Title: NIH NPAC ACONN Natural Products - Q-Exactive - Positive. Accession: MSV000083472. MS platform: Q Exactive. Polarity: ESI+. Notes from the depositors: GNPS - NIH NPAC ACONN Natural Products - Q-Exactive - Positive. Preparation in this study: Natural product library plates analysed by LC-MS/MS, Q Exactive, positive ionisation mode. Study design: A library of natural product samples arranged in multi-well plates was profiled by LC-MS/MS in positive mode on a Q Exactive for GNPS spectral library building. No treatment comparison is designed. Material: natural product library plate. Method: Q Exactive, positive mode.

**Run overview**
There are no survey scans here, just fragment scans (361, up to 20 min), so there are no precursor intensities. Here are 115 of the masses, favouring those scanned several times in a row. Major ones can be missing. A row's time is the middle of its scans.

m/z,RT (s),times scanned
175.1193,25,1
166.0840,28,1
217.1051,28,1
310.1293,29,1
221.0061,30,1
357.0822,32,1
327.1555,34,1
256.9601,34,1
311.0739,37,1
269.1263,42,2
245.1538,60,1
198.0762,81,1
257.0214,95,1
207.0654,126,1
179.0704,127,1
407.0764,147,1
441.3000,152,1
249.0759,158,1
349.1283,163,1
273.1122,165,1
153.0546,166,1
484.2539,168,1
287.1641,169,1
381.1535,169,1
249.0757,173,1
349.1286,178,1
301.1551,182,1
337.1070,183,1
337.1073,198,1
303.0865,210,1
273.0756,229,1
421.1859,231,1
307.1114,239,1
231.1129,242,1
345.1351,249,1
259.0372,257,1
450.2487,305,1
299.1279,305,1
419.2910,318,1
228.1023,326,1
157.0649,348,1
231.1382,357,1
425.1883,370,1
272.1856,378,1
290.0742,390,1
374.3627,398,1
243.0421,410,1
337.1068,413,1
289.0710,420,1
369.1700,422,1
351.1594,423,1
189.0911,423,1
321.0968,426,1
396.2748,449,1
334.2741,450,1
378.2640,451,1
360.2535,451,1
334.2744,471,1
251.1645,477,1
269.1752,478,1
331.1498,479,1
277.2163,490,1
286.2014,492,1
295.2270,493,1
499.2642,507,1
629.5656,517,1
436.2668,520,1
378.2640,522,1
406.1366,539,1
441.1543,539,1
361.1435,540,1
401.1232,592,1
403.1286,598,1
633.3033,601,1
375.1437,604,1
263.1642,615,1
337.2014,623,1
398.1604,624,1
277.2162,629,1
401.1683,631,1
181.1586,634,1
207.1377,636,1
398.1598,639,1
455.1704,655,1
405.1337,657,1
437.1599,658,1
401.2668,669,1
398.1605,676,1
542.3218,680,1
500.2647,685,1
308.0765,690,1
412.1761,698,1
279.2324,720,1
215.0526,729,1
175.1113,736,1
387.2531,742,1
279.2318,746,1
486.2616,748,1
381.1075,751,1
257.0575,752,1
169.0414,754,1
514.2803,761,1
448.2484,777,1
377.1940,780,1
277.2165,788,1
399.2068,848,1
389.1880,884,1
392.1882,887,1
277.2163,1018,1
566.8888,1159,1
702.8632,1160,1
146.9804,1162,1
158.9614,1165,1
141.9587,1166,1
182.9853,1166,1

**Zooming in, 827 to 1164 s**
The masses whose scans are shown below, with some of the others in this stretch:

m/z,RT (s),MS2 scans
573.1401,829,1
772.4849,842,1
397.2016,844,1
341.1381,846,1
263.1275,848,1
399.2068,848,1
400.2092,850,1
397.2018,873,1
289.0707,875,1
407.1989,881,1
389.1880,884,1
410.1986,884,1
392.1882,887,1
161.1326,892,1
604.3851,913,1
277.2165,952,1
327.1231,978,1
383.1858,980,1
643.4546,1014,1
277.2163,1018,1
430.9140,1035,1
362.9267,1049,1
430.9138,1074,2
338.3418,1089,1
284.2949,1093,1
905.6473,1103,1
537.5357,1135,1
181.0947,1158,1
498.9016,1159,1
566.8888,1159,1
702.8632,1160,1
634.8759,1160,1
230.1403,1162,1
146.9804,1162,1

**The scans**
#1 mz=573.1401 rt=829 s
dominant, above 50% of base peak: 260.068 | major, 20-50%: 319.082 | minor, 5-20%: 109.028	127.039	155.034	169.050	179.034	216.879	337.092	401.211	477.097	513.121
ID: Tentative composition C31H25O11+.
Structure candidates for C31H24O11 [M+H]+, most likely first: Xanthoquinodin A1, COC(=O)C12Oc3cc4c(c(O)c3C(O)=C1C(=O)CCC2O)C1C=CC2(C4)C(=O)c3cc(C)cc(O)c3C(O)=C2C1=O: 31% | Xanthoquinodin B9, COC(=O)C12Oc3c(c(O)cc4c3C3C=CC5(C4)C(=O)c4cc(C)cc(O)c4C(O)=C5C3=O)C(O)=C1C(=O)CCC2O: 10% | Xanthoquinodin A2, COC(=O)C12Oc3cc4c(c(O)c3C(=O)C1=C(O)CCC2O)C1C=CC2(C4)C(=O)c3cc(C)cc(O)c3C(O)=C2C1=O: 7% | not listed: 52%
Annotated peaks: 109.028 = C6H5O2+ | 127.039 = C6H7O3+ | 155.034 = C7H7O4+ | 169.050 = C8H9O4+ | 179.034 = C9H7O4+ | 260.068 = C14H12O5+• | 319.082 = C16H15O7+ | 337.092 = C16H17O8+ | 477.097 = C29H17O7+

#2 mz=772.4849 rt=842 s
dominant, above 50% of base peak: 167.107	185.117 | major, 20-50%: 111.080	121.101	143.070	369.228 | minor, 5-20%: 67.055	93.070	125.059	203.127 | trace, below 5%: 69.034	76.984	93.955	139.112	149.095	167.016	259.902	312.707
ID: Ion C40H70NO13+, likely [M+NH4]+ of C40H66O13; structure open. Class: Carboxylic acids and derivatives.
Structure candidates for C40H66O13 [M+NH4]+, most likely first: CC(O)CC1CCC(C(C)C(=O)OC(C)CC2CCC(C(C)C(=O)OC(C)CC3CCC(C(C)C(=O)OC(C)CC4CCC(C(C)C(=O)O)O4)O3)O2)O1 (in silico): 16% | not listed: 84%
Annotated peaks: 67.055 = C5H7+ | 69.034 = C4H5O+ | 93.070 = C7H9+ | 111.080 = C7H11O+ | 121.101 = C9H13+ | 125.059 = C7H9O2+ | 143.070 = C7H11O3+ | 149.095 = C10H13O+ | 167.107 = C10H15O2+ | 185.117 = C10H17O3+ | 203.127 = C10H19O4+ | 369.228 = C20H33O6+

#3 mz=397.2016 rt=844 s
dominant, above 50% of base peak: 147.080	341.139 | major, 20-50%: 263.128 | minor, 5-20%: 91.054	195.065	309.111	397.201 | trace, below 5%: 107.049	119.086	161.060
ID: [M+H]+ of 3-(4-methoxyphenyl)-1-[2,4,6-trimethoxy-3-(3-methylbut-2-enyl)phenyl]prop-2-en-1-one (C24H28O5); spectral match. COc1ccc(C=CC(=O)c2c(OC)cc(OC)c(CC=C(C)C)c2OC)cc1 Isomers are not excluded.
Annotated peaks: 91.054 = C7H7+ benzyl/tropylium | 107.049 = C7H7O+ hydroxybenzyl | 119.086 = C9H11+ | 147.080 = C10H11O+ | 161.060 = C10H9O2+ (*C(=O)C=Cc1ccc(OC)cc1) | 195.065 = C10H11O4+ | 263.128 = C15H19O4+ (*C(=O)c1c(OC)cc(OC)c(CC=C(C)C)c1OC) | 309.111 = C19H17O4+ (loss of C5H12O) | 341.139 = C20H21O5+ (*Cc1c(OC)cc(OC)c(C(=O)C=Cc2ccc(OC)cc2)c1OC) | 397.201 = C24H29O5+ precursor

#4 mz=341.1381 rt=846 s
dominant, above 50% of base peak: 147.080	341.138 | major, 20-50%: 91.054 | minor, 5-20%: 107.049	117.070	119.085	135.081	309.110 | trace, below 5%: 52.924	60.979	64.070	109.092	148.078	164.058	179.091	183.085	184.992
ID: The ion is C20H21O5+.
Annotated peaks: 91.054 = C7H7+ | 107.049 = C7H7O+ | 117.070 = C9H9+ | 119.085 = C9H11+ | 135.081 = C9H11O+ | 147.080 = C10H11O+ (loss of C10H10O4) | 341.138 = C20H21O5+ precursor

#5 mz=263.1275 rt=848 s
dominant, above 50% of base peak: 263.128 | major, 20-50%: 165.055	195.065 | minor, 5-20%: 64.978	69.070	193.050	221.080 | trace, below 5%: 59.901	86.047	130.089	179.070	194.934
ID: The ion is C15H19O4+.
Structure candidates for C15H18O4 [M+H]+, most likely first: 3-Deoxyzinnolide, COc1c(C)c(OCC=C(C)C)cc2c1COC2=O: 17% | not listed: 83%
Annotated peaks: 69.070 = C5H9+ (loss of C10H10O4) | 165.055 = C9H9O3+ (loss of C6H10O) | 179.070 = C10H11O3+ (loss of C5H8O) | 193.050 = C10H9O4+ (loss of C5H10) | 195.065 = C10H11O4+ (loss of C5H8) | 263.128 = C15H19O4+ precursor

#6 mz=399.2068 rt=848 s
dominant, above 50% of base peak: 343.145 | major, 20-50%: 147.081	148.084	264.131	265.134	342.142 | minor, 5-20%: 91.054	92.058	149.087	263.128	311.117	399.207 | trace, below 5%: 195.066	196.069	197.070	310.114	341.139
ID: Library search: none. No formula scored well. Precursor loses C4H8 to 343.145. By mass alone: 91.054 C7H7+.

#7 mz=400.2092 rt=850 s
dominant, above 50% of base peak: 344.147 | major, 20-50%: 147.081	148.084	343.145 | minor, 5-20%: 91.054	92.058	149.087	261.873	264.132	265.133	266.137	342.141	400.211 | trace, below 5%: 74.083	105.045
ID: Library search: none. No formula scored well. Precursor loses C4H8 to 344.147. By mass alone: 91.054 C7H7+.

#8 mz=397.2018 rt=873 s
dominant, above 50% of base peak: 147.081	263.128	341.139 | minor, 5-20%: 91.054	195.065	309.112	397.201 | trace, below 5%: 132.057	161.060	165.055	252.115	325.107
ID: Neutral formula C24H28O5 ([M+H]+); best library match 3-(4-methoxyphenyl)-1-[2,4,6-trimethoxy-3-(3-methylbut-2-enyl)phenyl]prop-2-en-1-one, SMILES C(=CC(=O)c1c(OC)cc(OC)c(CC=C(C)C)c1OC)c1ccc(OC)cc1. Belongs to Phenylpropanoids and polyketides / Linear 1,3-diarylpropanoids.
Annotated peaks: 91.054 = C7H7+ benzyl/tropylium | 147.081 = C10H11O+ | 161.060 = C10H9O2+ (*C(=O)C=Cc1ccc(OC)cc1) | 165.055 = C9H9O3+ | 195.065 = C10H11O4+ | 263.128 = C15H19O4+ (*C(=O)c1c(OC)cc(OC)c(CC=C(C)C)c1OC) | 309.112 = C19H17O4+ (loss of C5H12O) | 325.107 = C19H17O5+ (loss of C5H12) | 341.139 = C20H21O5+ (*Cc1c(OC)cc(OC)c(C(=O)C=Cc2ccc(OC)cc2)c1OC) | 397.201 = C24H29O5+ precursor

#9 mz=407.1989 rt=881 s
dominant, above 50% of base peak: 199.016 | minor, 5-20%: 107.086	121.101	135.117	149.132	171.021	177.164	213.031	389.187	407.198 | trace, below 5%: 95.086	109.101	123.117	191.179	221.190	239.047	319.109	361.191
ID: Neutral formula C23H31ClO4 ([M+H]+); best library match Ilicicolin C, SMILES c1(C)c(Cl)c(O)c(CC=C(C)CCC2(C)C(C)CCC(=O)C2C)c(O)c1C=O. Isomers are not excluded.
Annotated peaks: 95.086 = C7H11+ | 107.086 = C8H11+ | 109.101 = C8H13+ | 121.101 = C9H13+ | 123.117 = C9H15+ | 135.117 = C10H15+ | 149.132 = C11H17+ | 171.021 = C8H8ClO2+ | 177.164 = C13H21+ | 191.179 = C14H23+ | 199.016 = C9H8ClO3+ (*Cc1c(O)c(Cl)c(C)c(C=O)c1O) | 213.031 = C10H10ClO3+ (loss of C13H22O) | 221.190 = C15H25O+ (*CC=C(C)CCC1(C)C(C)CCC(=O)C1C) | 239.047 = C12H12ClO3+ (*C(C)=CCc1c(O)c(Cl)c(C)c(C=O)c1O) | 319.109 = C18H20ClO3+ (loss of C5H12O) | 389.187 = C23H30ClO3+ (loss of H2O) | 407.198 = C23H32ClO4+ precursor

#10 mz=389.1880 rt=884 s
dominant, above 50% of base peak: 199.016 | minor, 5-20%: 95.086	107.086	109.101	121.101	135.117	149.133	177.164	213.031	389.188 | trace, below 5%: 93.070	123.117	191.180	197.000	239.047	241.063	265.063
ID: Elutes with scan 9, and together they fit one molecule, C23H31ClO4, as [M+H]+ there and [M+H-H2O]+ here. That would make the ion C23H30ClO3+.
Annotated peaks: 95.086 = C7H11+ | 107.086 = C8H11+ | 109.101 = C8H13+ | 121.101 = C9H13+ | 135.117 = C10H15+ | 149.133 = C11H17+ | 177.164 = C13H21+ | 199.016 = C9H8ClO3+ (loss of C14H22) | 213.031 = C10H10ClO3+ (loss of C13H20) | 389.188 = C23H30ClO3+ precursor

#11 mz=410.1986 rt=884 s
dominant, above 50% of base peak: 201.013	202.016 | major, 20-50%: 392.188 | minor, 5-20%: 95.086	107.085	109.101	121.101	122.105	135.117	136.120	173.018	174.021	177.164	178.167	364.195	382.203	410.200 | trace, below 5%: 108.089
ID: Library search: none. No formula scored well. Precursor loses H2O to 392.188. By mass alone: 135.117 C10H15+, 121.101 C9H13+, 109.101 C8H13+, 107.085 C8H11+, 95.086 C7H11+.

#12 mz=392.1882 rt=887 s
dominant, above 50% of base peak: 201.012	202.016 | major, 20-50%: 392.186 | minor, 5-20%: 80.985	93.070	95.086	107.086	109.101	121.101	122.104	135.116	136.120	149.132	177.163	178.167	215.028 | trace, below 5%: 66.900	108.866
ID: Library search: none. No formula scored well. By mass alone: 149.132 C11H17+, 121.101 C9H13+, 109.101 C8H13+, 107.086 C8H11+, 95.086 C7H11+, 93.070 C7H9+.

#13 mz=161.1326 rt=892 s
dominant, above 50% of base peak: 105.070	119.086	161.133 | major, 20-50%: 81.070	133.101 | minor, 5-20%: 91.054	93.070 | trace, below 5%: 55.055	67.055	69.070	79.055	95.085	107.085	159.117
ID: The ion is C12H17+.
Annotated peaks: 55.055 = C4H7+ (loss of C8H10) | 67.055 = C5H7+ (loss of C7H10) | 69.070 = C5H9+ (loss of C7H8) | 81.070 = C6H9+ (loss of C6H8) | 91.054 = C7H7+ (loss of C5H10) | 93.070 = C7H9+ (loss of C5H8) | 95.085 = C7H11+ (loss of C5H6) | 105.070 = C8H9+ (loss of C4H8) | 107.085 = C8H11+ (loss of C4H6) | 119.086 = C9H11+ (loss of C3H6) | 133.101 = C10H13+ (loss of C2H4) | 161.133 = C12H17+ precursor

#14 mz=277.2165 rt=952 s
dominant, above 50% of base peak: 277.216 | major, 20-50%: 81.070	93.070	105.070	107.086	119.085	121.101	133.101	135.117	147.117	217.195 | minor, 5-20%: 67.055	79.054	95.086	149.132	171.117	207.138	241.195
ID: The ion is C18H29O2+.
Annotated peaks: 67.055 = C5H7+ | 79.054 = C6H7+ (loss of C12H22O2) | 81.070 = C6H9+ (loss of C12H20O2) | 93.070 = C7H9+ (loss of C11H20O2) | 95.086 = C7H11+ (loss of C11H18O2) | 105.070 = C8H9+ (loss of C10H20O2) | 107.086 = C8H11+ (loss of C10H18O2) | 119.085 = C9H11+ (loss of C9H18O2) | 121.101 = C9H13+ (loss of C9H16O2) | 133.101 = C10H13+ (loss of C8H16O2) | 135.117 = C10H15+ (loss of C8H14O2) | 147.117 = C11H15+ (loss of C7H14O2) | 149.132 = C11H17+ (loss of C7H12O2) | 207.138 = C13H19O2+ (loss of C5H10) | 217.195 = C16H25+ (loss of C2H4O2) | 241.195 = C18H25+ (loss of 2 H2O) | 277.216 = C18H29O2+ precursor

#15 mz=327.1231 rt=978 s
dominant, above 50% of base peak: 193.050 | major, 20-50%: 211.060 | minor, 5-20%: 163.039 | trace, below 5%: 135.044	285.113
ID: Tentative composition C19H19O5+.
Annotated peaks: 163.039 = C9H7O3+ (loss of C10H12O2) | 193.050 = C10H9O4+ (loss of C9H10O) | 211.060 = C10H11O5+ (loss of C9H8)

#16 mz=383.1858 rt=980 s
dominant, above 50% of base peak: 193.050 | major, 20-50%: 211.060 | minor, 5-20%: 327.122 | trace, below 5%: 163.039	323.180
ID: The ion is C23H27O5+.
Annotated peaks: 163.039 = C9H7O3+ | 193.050 = C10H9O4+ (loss of C13H18O) | 211.060 = C10H11O5+ (loss of C13H16) | 327.122 = C19H19O5+ (loss of C4H8)

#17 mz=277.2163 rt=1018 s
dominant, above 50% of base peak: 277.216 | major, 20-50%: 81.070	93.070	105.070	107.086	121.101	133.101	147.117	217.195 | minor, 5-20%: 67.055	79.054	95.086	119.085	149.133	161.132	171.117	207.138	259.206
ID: The ion is C18H29O2+.
Annotated peaks: 67.055 = C5H7+ | 79.054 = C6H7+ (loss of C12H22O2) | 81.070 = C6H9+ (loss of C12H20O2) | 93.070 = C7H9+ (loss of C11H20O2) | 95.086 = C7H11+ (loss of C11H18O2) | 105.070 = C8H9+ (loss of C10H20O2) | 107.086 = C8H11+ (loss of C10H18O2) | 119.085 = C9H11+ (loss of C9H18O2) | 121.101 = C9H13+ (loss of C9H16O2) | 133.101 = C10H13+ (loss of C8H16O2) | 147.117 = C11H15+ (loss of C7H14O2) | 149.133 = C11H17+ (loss of C7H12O2) | 161.132 = C12H17+ (loss of C6H12O2) | 207.138 = C13H19O2+ (loss of C5H10) | 217.195 = C16H25+ (loss of C2H4O2) | 259.206 = C18H27O+ (loss of H2O) | 277.216 = C18H29O2+ precursor

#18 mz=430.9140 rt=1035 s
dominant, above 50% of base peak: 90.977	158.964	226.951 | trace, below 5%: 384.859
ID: Reads as salt cluster ion.

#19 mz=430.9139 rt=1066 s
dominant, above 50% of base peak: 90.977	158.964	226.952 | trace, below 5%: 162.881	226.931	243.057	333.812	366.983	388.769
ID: Reads as salt cluster ion.

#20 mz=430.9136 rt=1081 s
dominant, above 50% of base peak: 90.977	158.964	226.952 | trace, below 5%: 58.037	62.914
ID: Reads as salt cluster ion.

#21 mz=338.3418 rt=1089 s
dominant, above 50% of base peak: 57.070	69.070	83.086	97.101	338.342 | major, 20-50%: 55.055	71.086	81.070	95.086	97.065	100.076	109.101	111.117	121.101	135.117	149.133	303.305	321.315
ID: Lipid FA 22:1 amide (C22H43NO, [M+H]+), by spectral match.
Annotated peaks: 55.055 = C4H7+ | 57.070 = C4H9+ | 69.070 = C5H9+ | 71.086 = C5H11+ | 81.070 = C6H9+ | 83.086 = C6H11+ | 95.086 = C7H11+ | 97.065 = C6H9O+ | 97.101 = C7H13+ | 100.076 = C5H10NO+ | 109.101 = C8H13+ | 111.117 = C8H15+ | 121.101 = C9H13+ | 135.117 = C10H15+ | 149.133 = C11H17+ | 303.305 = C22H39+ (loss of H2O + NH3) | 321.315 = C22H41O+ (loss of NH3) | 338.342 = C22H44NO+ precursor

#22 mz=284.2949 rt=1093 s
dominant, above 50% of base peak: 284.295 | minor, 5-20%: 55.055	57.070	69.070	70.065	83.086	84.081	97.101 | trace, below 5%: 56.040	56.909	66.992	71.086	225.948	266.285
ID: Ion C18H38NO+, likely [M+H]+ of C18H37NO; structure open.
Structure candidates for C18H37NO [M+H]+, most likely first: N-octadecylidenehydroxylamine, CCCCCCCCCCCCCCCCCC=NO: 18% | not listed: 82%
Annotated peaks: 55.055 = C4H7+ | 57.070 = C4H9+ | 69.070 = C5H9+ | 70.065 = C4H8N+ | 71.086 = C5H11+ | 83.086 = C6H11+ | 84.081 = C5H10N+ | 97.101 = C7H13+ (loss of C11H25NO) | 266.285 = C18H36N+ (loss of H2O) | 284.295 = C18H38NO+ precursor

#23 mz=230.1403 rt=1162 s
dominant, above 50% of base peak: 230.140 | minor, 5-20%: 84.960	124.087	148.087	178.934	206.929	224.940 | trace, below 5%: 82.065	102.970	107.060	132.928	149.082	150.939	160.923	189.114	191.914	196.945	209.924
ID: Tentative composition C12H16N5+.

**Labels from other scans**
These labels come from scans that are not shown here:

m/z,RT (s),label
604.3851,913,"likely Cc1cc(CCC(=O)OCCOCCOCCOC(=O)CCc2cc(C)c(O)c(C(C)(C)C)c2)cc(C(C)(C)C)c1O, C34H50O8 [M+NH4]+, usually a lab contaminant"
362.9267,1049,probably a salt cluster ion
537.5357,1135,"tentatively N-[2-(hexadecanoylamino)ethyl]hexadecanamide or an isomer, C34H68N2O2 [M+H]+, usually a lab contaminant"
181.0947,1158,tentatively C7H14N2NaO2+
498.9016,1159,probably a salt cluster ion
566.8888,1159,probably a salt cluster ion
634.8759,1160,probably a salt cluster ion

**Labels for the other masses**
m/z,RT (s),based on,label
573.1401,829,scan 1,tentatively C31H25O11+
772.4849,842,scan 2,probably C40H66O13 [M+NH4]+
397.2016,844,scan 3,"putatively 3-(4-methoxyphenyl)-1-[2,4,6-trimethoxy-3-(3-methylbut-2-enyl)phenyl]prop-2-en-1-one, C24H28O5 [M+H]+"
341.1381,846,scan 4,C20H21O5+
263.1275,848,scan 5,C15H19O4+
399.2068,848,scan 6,not assigned
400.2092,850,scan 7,not assigned
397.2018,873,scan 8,"putatively 3-(4-methoxyphenyl)-1-[2,4,6-trimethoxy-3-(3-methylbut-2-enyl)phenyl]prop-2-en-1-one, C24H28O5 [M+H]+"
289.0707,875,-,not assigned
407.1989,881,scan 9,"putatively Ilicicolin C, C23H31ClO4 [M+H]+"
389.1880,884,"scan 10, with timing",probably [M+H-H2O]+ of the molecule that gives 407.1989 (putatively Ilicicolin C)
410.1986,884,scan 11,not assigned
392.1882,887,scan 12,not assigned
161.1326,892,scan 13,C12H17+
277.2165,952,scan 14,C18H29O2+
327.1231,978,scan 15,tentatively C19H19O5+
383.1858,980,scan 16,C23H27O5+
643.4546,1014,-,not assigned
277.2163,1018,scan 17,C18H29O2+
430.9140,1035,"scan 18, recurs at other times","probably a salt cluster ion (perhaps background, or a peak's tail)"
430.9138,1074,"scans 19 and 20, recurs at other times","probably a salt cluster ion (perhaps background, or a peak's tail)"
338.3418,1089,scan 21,"putatively FA 22:1 amide, C22H43NO [M+H]+, usually a lab contaminant"
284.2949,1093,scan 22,probably C18H37NO [M+H]+
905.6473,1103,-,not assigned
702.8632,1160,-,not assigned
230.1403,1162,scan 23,tentatively C12H16N5+
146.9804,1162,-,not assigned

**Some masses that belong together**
- At 881 s, 2 masses probably come from one molecule, putatively Ilicicolin C (C23H31ClO4): 407.1989 [M+H]+ and 389.1880 [M+H-H2O]+.